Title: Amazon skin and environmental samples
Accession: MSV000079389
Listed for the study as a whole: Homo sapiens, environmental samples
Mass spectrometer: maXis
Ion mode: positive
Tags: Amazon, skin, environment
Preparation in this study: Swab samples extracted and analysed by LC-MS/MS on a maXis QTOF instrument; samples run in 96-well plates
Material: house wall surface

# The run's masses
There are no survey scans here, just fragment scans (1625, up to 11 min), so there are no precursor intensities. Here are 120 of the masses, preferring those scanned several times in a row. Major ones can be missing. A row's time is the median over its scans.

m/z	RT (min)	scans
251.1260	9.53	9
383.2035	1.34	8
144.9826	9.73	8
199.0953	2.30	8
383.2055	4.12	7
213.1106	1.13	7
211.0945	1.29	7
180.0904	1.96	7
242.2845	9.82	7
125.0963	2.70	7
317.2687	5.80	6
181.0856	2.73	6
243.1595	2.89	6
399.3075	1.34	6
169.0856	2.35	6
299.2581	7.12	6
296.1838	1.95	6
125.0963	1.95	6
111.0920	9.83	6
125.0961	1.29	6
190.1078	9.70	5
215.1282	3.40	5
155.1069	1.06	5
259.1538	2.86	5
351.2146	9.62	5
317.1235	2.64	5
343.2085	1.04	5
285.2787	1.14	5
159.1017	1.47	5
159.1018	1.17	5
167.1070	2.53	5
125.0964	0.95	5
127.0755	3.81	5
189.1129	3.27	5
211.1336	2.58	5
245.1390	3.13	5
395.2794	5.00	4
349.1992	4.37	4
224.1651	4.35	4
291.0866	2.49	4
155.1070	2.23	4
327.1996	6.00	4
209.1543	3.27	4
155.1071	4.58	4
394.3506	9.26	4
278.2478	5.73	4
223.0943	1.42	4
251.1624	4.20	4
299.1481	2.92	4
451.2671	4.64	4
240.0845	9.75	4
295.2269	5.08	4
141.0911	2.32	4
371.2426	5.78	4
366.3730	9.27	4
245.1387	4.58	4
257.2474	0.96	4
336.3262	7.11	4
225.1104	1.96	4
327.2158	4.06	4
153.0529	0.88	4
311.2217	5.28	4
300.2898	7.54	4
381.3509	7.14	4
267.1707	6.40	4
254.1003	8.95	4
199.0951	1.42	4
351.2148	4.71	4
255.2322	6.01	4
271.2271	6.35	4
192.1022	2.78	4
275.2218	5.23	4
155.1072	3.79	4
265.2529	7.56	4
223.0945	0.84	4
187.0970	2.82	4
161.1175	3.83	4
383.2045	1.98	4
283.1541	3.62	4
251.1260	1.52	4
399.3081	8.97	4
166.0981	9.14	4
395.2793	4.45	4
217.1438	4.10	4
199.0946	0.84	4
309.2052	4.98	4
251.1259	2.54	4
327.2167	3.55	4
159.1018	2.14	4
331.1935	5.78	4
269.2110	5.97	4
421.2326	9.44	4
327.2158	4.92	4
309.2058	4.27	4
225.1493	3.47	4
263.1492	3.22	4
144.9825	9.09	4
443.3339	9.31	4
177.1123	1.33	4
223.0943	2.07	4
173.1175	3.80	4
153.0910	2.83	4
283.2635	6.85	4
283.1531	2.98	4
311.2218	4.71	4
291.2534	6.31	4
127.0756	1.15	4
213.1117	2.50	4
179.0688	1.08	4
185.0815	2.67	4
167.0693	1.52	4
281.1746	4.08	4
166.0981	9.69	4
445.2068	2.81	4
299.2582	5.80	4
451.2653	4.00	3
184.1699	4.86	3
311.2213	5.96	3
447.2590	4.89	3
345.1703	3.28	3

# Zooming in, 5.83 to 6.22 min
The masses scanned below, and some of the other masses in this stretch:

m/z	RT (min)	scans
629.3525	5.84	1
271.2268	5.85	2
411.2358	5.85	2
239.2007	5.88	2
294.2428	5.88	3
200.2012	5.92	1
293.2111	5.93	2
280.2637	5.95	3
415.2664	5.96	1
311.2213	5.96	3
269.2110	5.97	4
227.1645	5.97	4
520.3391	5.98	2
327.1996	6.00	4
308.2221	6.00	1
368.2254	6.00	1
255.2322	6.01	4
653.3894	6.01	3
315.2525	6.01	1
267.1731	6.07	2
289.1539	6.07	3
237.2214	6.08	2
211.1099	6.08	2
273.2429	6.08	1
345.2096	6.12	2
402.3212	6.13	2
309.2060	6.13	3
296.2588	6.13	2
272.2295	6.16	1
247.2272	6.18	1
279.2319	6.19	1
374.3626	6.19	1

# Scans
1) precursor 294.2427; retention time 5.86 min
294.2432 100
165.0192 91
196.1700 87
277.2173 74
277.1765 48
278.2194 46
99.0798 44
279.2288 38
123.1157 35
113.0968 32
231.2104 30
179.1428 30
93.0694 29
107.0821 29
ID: Ion formula probably C18H32NO2+.

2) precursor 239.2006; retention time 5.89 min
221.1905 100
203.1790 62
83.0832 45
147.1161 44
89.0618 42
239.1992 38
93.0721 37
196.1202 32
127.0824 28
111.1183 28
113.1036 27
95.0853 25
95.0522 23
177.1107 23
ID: Composition C15H27O2+; not identified further. Much of the strong signal is not assigned to this ion.

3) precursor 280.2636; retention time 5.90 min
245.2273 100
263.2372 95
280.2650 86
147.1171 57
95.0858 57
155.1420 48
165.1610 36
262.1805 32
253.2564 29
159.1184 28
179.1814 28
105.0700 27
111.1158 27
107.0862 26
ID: Composition C18H34NO+; not identified further.

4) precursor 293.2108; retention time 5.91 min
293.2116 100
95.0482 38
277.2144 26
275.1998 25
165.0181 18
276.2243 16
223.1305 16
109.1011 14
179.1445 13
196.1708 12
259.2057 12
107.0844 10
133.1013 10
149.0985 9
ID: Composition C18H29O3+; not identified further.

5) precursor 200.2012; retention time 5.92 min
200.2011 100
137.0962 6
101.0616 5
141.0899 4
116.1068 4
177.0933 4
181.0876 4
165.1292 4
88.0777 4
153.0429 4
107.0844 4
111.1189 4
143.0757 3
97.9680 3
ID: Ion formula probably C12H26NO+.

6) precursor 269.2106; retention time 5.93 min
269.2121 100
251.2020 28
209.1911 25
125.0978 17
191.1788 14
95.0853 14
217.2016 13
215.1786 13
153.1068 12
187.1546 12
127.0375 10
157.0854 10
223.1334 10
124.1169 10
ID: Ion formula probably C16H29O3+.

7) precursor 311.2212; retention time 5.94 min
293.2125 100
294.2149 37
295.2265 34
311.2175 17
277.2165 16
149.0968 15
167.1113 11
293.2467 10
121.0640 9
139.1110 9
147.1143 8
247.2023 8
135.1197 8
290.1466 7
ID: Ion formula probably C18H31O4+. Confidence 0.75.
Peak assignments:
- 121.0640 = C8H9O+ (C10H22O3 lost)
- 139.1110 = C9H15O+ (C9H16O3 lost)
- 149.0968 = C10H13O+ (C8H18O3 lost)
- 293.2125 = C18H29O3+ (H2O lost)
Possible structures for C18H30O4 [M+H]+ (probability):
- Plymuthipyranone B, CCCCCCCCCC1CC(=O)C(=C(O)CCC)C(=O)O1 (0.08)
- other (0.92)

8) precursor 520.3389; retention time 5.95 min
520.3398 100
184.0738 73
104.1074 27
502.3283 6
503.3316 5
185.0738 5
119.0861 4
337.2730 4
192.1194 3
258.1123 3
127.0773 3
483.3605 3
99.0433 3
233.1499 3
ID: [M+H]+ of LPC 18:2, C26H50NO7P (rule-based lipid annotation).
Peak assignments:
- 99.0433 = C5H7O2+
- 104.1074 = C5H14NO+
- 119.0861 = C9H11+
- 184.0738 = C5H15NO4P+
- 258.1123 = C15H16NO3+
- 337.2730 = C21H37O3+ (C5H14NO4P lost)
- 502.3283 = C26H49NO6P+ (H2O lost)
- 520.3398 = C26H51NO7P+ (precursor)

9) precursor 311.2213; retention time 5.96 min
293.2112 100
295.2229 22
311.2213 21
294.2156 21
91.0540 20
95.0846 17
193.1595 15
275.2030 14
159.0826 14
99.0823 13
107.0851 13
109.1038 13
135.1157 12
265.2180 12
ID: Composition C18H31O4+; not identified further. Confidence 0.96.
Peak assignments:
- 91.0540 = C7H7+
- 95.0846 = C7H11+
- 107.0851 = C8H11+
- 193.1595 = C13H21O+ (C5H10O3 lost)
- 265.2180 = C17H29O2+ (CH2O2 lost)
- 293.2112 = C18H29O3+ (H2O lost)
- 311.2213 = C18H31O4+ (precursor)

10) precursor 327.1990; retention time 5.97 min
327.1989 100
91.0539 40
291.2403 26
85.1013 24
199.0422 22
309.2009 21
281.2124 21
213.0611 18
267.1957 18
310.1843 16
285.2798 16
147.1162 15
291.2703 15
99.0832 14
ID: Ion formula probably C18H31O3S+. May be an in-source fragment.

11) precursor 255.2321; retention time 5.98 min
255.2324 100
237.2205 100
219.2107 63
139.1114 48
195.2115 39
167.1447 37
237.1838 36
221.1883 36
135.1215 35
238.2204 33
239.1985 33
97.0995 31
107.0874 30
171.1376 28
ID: Composition C16H31O2+; not identified further.

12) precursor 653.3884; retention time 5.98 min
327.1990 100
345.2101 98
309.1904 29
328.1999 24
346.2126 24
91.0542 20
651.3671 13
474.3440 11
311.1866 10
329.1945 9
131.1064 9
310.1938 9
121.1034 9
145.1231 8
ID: Composition C36H61O6S2+; not identified further. Confidence 0.95. Class: Benzene and substituted derivatives.
Peak assignments:
- 91.0542 = C7H7+
- 131.1064 = C7H15O2+
- 145.1231 = C8H17O2+
- 327.1990 = C18H31O3S+
- 345.2101 = C18H33O4S+

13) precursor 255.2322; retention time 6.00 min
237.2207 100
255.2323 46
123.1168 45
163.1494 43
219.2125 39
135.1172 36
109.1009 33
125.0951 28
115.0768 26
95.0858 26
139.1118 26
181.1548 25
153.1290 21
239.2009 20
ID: Composition C16H31O2+; not identified further. Confidence 1.00.
Peak assignments:
- 95.0858 = C7H11+ (C9H20O2 lost)
- 109.1009 = C8H13+ (C8H18O2 lost)
- 123.1168 = C9H15+ (C7H16O2 lost)
- 125.0951 = C8H13O+ (C8H18O lost)
- 135.1172 = C10H15+
- 139.1118 = C9H15O+ (C7H16O lost)
- 237.2207 = C16H29O+ (H2O lost)
- 239.2009 = C15H27O2+ (CH4 lost)
- 255.2323 = C16H31O2+ (precursor)

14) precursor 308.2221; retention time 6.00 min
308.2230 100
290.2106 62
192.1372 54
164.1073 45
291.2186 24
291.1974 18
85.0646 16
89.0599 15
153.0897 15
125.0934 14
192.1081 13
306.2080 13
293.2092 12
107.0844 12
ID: Composition C18H30NO3+; not identified further. Confidence 0.97.
Peak assignments:
- 85.0646 = C5H9O+
- 164.1073 = C10H14NO+ (C8H16O2 lost)
- 192.1372 = C12H18NO+ (C6H12O2 lost)
- 290.2106 = C18H28NO2+ (H2O lost)
- 291.1974 = C18H27O3+ (NH3 lost)
- 291.2186 = C18H29NO2+•
- 308.2230 = C18H30NO3+ (precursor)
Possible structures for C18H29NO3 [M+H]+ (probability):
- O=C(O)CC1(CN2CC3(CCCCC3)CC2=O)CCCCC1 (0.18)
- other (0.82)

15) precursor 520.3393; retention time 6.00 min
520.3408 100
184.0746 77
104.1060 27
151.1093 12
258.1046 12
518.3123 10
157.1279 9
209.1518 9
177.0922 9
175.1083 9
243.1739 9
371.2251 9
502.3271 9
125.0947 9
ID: [M+H]+ of LPC 18:2, C26H50NO7P (rule-based lipid annotation).
Peak assignments:
- 104.1060 = C5H14NO+
- 177.0922 = C11H13O2+
- 243.1739 = C17H23O+
- 502.3271 = C26H49NO6P+ (H2O lost)
- 520.3408 = C26H51NO7P+ (precursor)

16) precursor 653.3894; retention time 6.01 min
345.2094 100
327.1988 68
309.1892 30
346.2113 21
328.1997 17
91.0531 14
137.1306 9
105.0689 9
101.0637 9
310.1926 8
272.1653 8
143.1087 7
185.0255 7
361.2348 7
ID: Composition C36H61O6S2+; not identified further. Confidence 0.95. Class: Benzene and substituted derivatives.
Peak assignments:
- 105.0689 = C8H9+
- 185.0255 = C8H9O3S+
- 309.1892 = C18H29O2S+
- 327.1988 = C18H31O3S+
- 345.2094 = C18H33O4S+

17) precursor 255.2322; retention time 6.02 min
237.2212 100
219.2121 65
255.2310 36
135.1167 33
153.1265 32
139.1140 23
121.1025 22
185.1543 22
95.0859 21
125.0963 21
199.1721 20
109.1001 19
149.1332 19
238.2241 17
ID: Composition C16H31O2+; not identified further. Confidence 1.00.
Peak assignments:
- 95.0859 = C7H11+ (C9H20O2 lost)
- 125.0963 = C8H13O+ (C8H18O lost)
- 135.1167 = C10H15+
- 153.1265 = C10H17O+ (C6H14O lost)
- 185.1543 = C11H21O2+ (C5H10 lost)
- 219.2121 = C16H27+ (2 H2O lost)
- 237.2212 = C16H29O+ (H2O lost)
- 255.2310 = C16H31O2+ (precursor)

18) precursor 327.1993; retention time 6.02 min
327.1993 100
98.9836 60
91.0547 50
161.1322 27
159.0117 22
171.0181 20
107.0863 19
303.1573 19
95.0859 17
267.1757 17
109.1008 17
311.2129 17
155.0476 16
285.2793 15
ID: Ion formula probably C18H31O3S+. A better scan would help confirm this.

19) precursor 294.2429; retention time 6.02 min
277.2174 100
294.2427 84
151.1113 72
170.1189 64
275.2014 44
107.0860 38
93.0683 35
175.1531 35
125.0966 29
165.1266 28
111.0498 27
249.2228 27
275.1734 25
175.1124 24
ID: Composition C18H32NO2+; not identified further.

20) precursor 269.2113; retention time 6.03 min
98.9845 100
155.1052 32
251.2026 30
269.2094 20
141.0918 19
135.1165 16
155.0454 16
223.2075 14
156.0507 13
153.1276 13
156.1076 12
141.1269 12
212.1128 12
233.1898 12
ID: Composition C16H29O3+; not identified further.

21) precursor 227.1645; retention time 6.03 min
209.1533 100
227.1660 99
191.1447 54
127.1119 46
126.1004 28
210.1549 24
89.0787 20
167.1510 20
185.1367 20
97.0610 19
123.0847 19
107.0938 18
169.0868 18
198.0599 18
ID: Mass differences fit H2O to 209.1533.

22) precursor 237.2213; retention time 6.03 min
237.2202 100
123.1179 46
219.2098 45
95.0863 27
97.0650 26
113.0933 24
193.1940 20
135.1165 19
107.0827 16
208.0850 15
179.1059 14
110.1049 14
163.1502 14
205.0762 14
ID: Composition C16H29O+; not identified further.

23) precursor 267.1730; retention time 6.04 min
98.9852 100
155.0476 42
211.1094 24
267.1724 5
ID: Best structure, with high confidence: Tributyl phosphate, CCCCOP(=O)(OCCCC)OCCCC (C12H27O4P, [M+H]+). Confidence 0.92. Class: Organic phosphoric acids and derivatives.
Peak assignments:
- 98.9852 = H4O4P+ (C12H24 lost)
- 155.0476 = C4H12O4P+ (C8H16 lost)
- 211.1094 = C8H20O4P+ (piece *OP(=O)(OCCCC)OCCCC)
- 267.1724 = C12H28O4P+ (precursor)
Possible structures for C12H27O4P [M+H]+ (probability):
- Tributyl phosphate, CCCCOP(=O)(OCCCC)OCCCC (0.92)
- other (0.08)

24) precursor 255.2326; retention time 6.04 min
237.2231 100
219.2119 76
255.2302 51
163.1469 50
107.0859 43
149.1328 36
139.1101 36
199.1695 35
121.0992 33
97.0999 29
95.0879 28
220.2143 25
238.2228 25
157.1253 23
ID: Composition C16H31O2+; not identified further. A better scan would help confirm this.

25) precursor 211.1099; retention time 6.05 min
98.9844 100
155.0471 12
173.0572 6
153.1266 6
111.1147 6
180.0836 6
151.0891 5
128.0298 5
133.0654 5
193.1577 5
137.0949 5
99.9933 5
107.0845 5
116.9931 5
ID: [M+H]+ of C8H19O4P; best candidate, uncertain: Di-n-butyl phosphate, CCCCOP(=O)(O)OCCCC. Confidence 0.56. Class: Organic phosphoric acids and derivatives.
Peak assignments:
- 98.9844 = H4O4P+ (C8H16 lost)
- 155.0471 = C4H12O4P+ (C4H8 lost)
Possible structures for C8H19O4P [M+H]+ (probability):
- Di-n-butyl phosphate, CCCCOP(=O)(O)OCCCC (0.56)
- other (0.44)

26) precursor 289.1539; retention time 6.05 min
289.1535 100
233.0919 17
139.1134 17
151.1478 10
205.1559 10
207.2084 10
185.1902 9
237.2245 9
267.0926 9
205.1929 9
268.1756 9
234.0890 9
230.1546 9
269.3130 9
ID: Elutes with scan 23, and together they fit one molecule, C12H27O4P, as [M+H]+ there and [M+Na]+ here. So this ion is probably C12H27NaO4P+.

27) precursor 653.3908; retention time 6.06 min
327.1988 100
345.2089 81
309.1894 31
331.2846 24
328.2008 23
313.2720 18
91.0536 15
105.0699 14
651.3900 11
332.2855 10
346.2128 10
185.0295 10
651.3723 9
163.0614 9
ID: Ion formula probably C35H57O11+. A better scan would help confirm this.

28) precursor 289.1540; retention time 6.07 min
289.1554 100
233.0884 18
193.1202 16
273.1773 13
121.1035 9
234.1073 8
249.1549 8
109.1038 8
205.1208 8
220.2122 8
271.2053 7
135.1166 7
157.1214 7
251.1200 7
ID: Comes out with scan 23, and the two masses fit one molecule, C12H27O4P, as [M+H]+ there and [M+Na]+ here. So this ion is probably C12H27NaO4P+.

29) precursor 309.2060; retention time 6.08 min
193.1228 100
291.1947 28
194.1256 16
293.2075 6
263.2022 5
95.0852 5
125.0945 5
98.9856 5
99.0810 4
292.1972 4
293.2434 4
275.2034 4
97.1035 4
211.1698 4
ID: A weak lead: FA 18:4;O2, C18H28O4, [M+H]+. Confidence 0.53.
Peak assignments:
- 95.0852 = C7H11+
- 99.0810 = C6H11O+
- 193.1228 = C12H17O2+ (C6H12O2 lost)
- 211.1698 = C13H23O2+ (C5H6O2 lost)
- 263.2022 = C17H27O2+ (CH2O2 lost)
- 291.1947 = C18H27O3+ (H2O lost)

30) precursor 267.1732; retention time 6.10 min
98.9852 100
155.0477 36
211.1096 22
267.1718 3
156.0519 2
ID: Best structure, with high confidence: Tributyl phosphate, CCCCOP(=O)(OCCCC)OCCCC (C12H27O4P, [M+H]+). Confidence 0.92. Class: Organic phosphoric acids and derivatives.
Peak assignments:
- 98.9852 = H4O4P+ (C12H24 lost)
- 155.0477 = C4H12O4P+ (C8H16 lost)
- 211.1096 = C8H20O4P+ (piece *OP(=O)(OCCCC)OCCCC)
- 267.1718 = C12H28O4P+ (precursor)
Possible structures for C12H27O4P [M+H]+ (probability):
- Tributyl phosphate, CCCCOP(=O)(OCCCC)OCCCC (0.92)
- other (0.08)

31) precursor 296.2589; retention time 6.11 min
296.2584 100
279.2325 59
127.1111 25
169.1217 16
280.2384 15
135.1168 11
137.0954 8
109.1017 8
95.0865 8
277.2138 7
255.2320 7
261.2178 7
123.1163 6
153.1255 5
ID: Composition C18H34NO2+; not identified further. Confidence 1.00.
Peak assignments:
- 95.0865 = C7H11+
- 109.1017 = C8H13+ (C10H21NO2 lost)
- 123.1163 = C9H15+ (C9H19NO2 lost)
- 127.1111 = C8H15O+ (C10H19NO lost)
- 135.1168 = C10H15+ (C8H19NO2 lost)
- 137.0954 = C9H13O+ (C9H21NO lost)
- 169.1217 = C10H17O2+ (C8H17N lost)
- 255.2320 = C16H31O2+ (C2H3N lost)
- 279.2325 = C18H31O2+ (NH3 lost)
- 296.2584 = C18H34NO2+ (precursor)

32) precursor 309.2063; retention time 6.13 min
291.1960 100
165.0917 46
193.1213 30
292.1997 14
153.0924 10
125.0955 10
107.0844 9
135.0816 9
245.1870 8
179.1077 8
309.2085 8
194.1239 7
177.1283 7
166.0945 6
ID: A weak lead: FA 18:4;O2, C18H28O4, [M+H]+. Confidence 0.58.
Peak assignments:
- 125.0955 = C8H13O+ (C10H16O3 lost)
- 165.0917 = C10H13O2+ (C8H16O2 lost)
- 177.1283 = C12H17O+ (C6H12O3 lost)
- 179.1077 = C11H15O2+ (C7H14O2 lost)
- 193.1213 = C12H17O2+ (C6H12O2 lost)
- 291.1960 = C18H27O3+ (H2O lost)
- 309.2085 = C18H29O4+ (precursor)

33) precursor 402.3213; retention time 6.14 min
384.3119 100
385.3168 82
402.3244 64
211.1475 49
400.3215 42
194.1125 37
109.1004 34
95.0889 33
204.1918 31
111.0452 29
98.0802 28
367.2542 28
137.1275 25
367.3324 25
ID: Ion formula probably C22H44NO5+.

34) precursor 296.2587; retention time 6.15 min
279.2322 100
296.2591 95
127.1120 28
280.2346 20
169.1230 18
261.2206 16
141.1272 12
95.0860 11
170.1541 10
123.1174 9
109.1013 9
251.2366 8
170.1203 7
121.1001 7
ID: Composition C18H34NO2+; not identified further. Confidence 1.00.
Peak assignments:
- 95.0860 = C7H11+
- 109.1013 = C8H13+ (C10H21NO2 lost)
- 123.1174 = C9H15+ (C9H19NO2 lost)
- 127.1120 = C8H15O+ (C10H19NO lost)
- 141.1272 = C9H17O+ (C9H17NO lost)
- 169.1230 = C10H17O2+ (C8H17N lost)
- 170.1541 = C10H20NO+ (C8H14O lost)
- 251.2366 = C17H31O+ (CH3NO lost)
- 261.2206 = C18H29O+ (H2O + NH3 lost)
- 279.2322 = C18H31O2+ (NH3 lost)
- 296.2591 = C18H34NO2+ (precursor)

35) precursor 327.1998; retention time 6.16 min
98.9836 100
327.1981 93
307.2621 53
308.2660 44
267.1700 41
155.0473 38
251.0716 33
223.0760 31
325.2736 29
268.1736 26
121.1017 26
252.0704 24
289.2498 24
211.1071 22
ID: Ion formula probably C18H31O3S+. A better scan would help confirm this. Much of the strong signal is not assigned to this ion.

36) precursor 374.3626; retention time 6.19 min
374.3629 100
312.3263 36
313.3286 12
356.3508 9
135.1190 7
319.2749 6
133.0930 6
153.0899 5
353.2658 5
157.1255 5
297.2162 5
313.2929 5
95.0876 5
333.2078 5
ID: Ion formula probably C22H48NO3+.

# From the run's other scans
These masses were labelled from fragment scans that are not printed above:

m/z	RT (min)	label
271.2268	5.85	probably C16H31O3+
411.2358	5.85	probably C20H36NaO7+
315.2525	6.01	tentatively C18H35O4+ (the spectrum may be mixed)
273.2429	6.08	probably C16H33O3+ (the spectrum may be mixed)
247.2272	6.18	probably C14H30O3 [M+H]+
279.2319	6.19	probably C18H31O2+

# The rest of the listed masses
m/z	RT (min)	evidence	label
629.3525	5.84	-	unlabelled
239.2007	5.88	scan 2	probably C15H27O2+ (the spectrum may be mixed)
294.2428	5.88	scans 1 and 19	tentatively C18H32NO2+
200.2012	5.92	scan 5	tentatively C12H26NO+
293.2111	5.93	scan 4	probably C18H29O3+
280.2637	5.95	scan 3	probably C18H34NO+
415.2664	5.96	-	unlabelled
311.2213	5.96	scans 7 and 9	tentatively C18H31O4+
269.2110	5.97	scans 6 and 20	tentatively C16H29O3+
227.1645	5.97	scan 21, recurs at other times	unlabelled (perhaps background, or a peak's tail)
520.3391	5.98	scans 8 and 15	LPC 18:2, C26H50NO7P [M+H]+
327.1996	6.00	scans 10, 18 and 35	tentatively C18H31O3S+
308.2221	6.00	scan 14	C18H30NO3+
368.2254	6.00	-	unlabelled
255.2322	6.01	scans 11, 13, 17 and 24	probably C16H31O2+
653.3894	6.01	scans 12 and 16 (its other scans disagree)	C36H61O6S2+
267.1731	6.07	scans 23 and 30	Tributyl phosphate, C12H27O4P [M+H]+, usually a lab contaminant
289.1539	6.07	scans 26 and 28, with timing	probably [M+Na]+ of the molecule that gives 267.1731 (Tributyl phosphate), usually a lab contaminant
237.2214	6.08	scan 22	probably C16H29O+
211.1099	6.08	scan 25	tentatively Di-n-butyl phosphate, C8H19O4P [M+H]+, usually a lab contaminant
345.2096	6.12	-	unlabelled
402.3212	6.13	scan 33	tentatively C22H44NO5+
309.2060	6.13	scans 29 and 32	tentatively FA 18:4;O2, C18H28O4 [M+H]+
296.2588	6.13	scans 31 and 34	C18H34NO2+
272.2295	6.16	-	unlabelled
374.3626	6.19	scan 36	tentatively C22H48NO3+

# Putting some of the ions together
- At 6.07 min, 2 masses probably come from one molecule, Tributyl phosphate (C12H27O4P), usually a lab contaminant: 267.1731 [M+H]+ and 289.1539 [M+Na]+.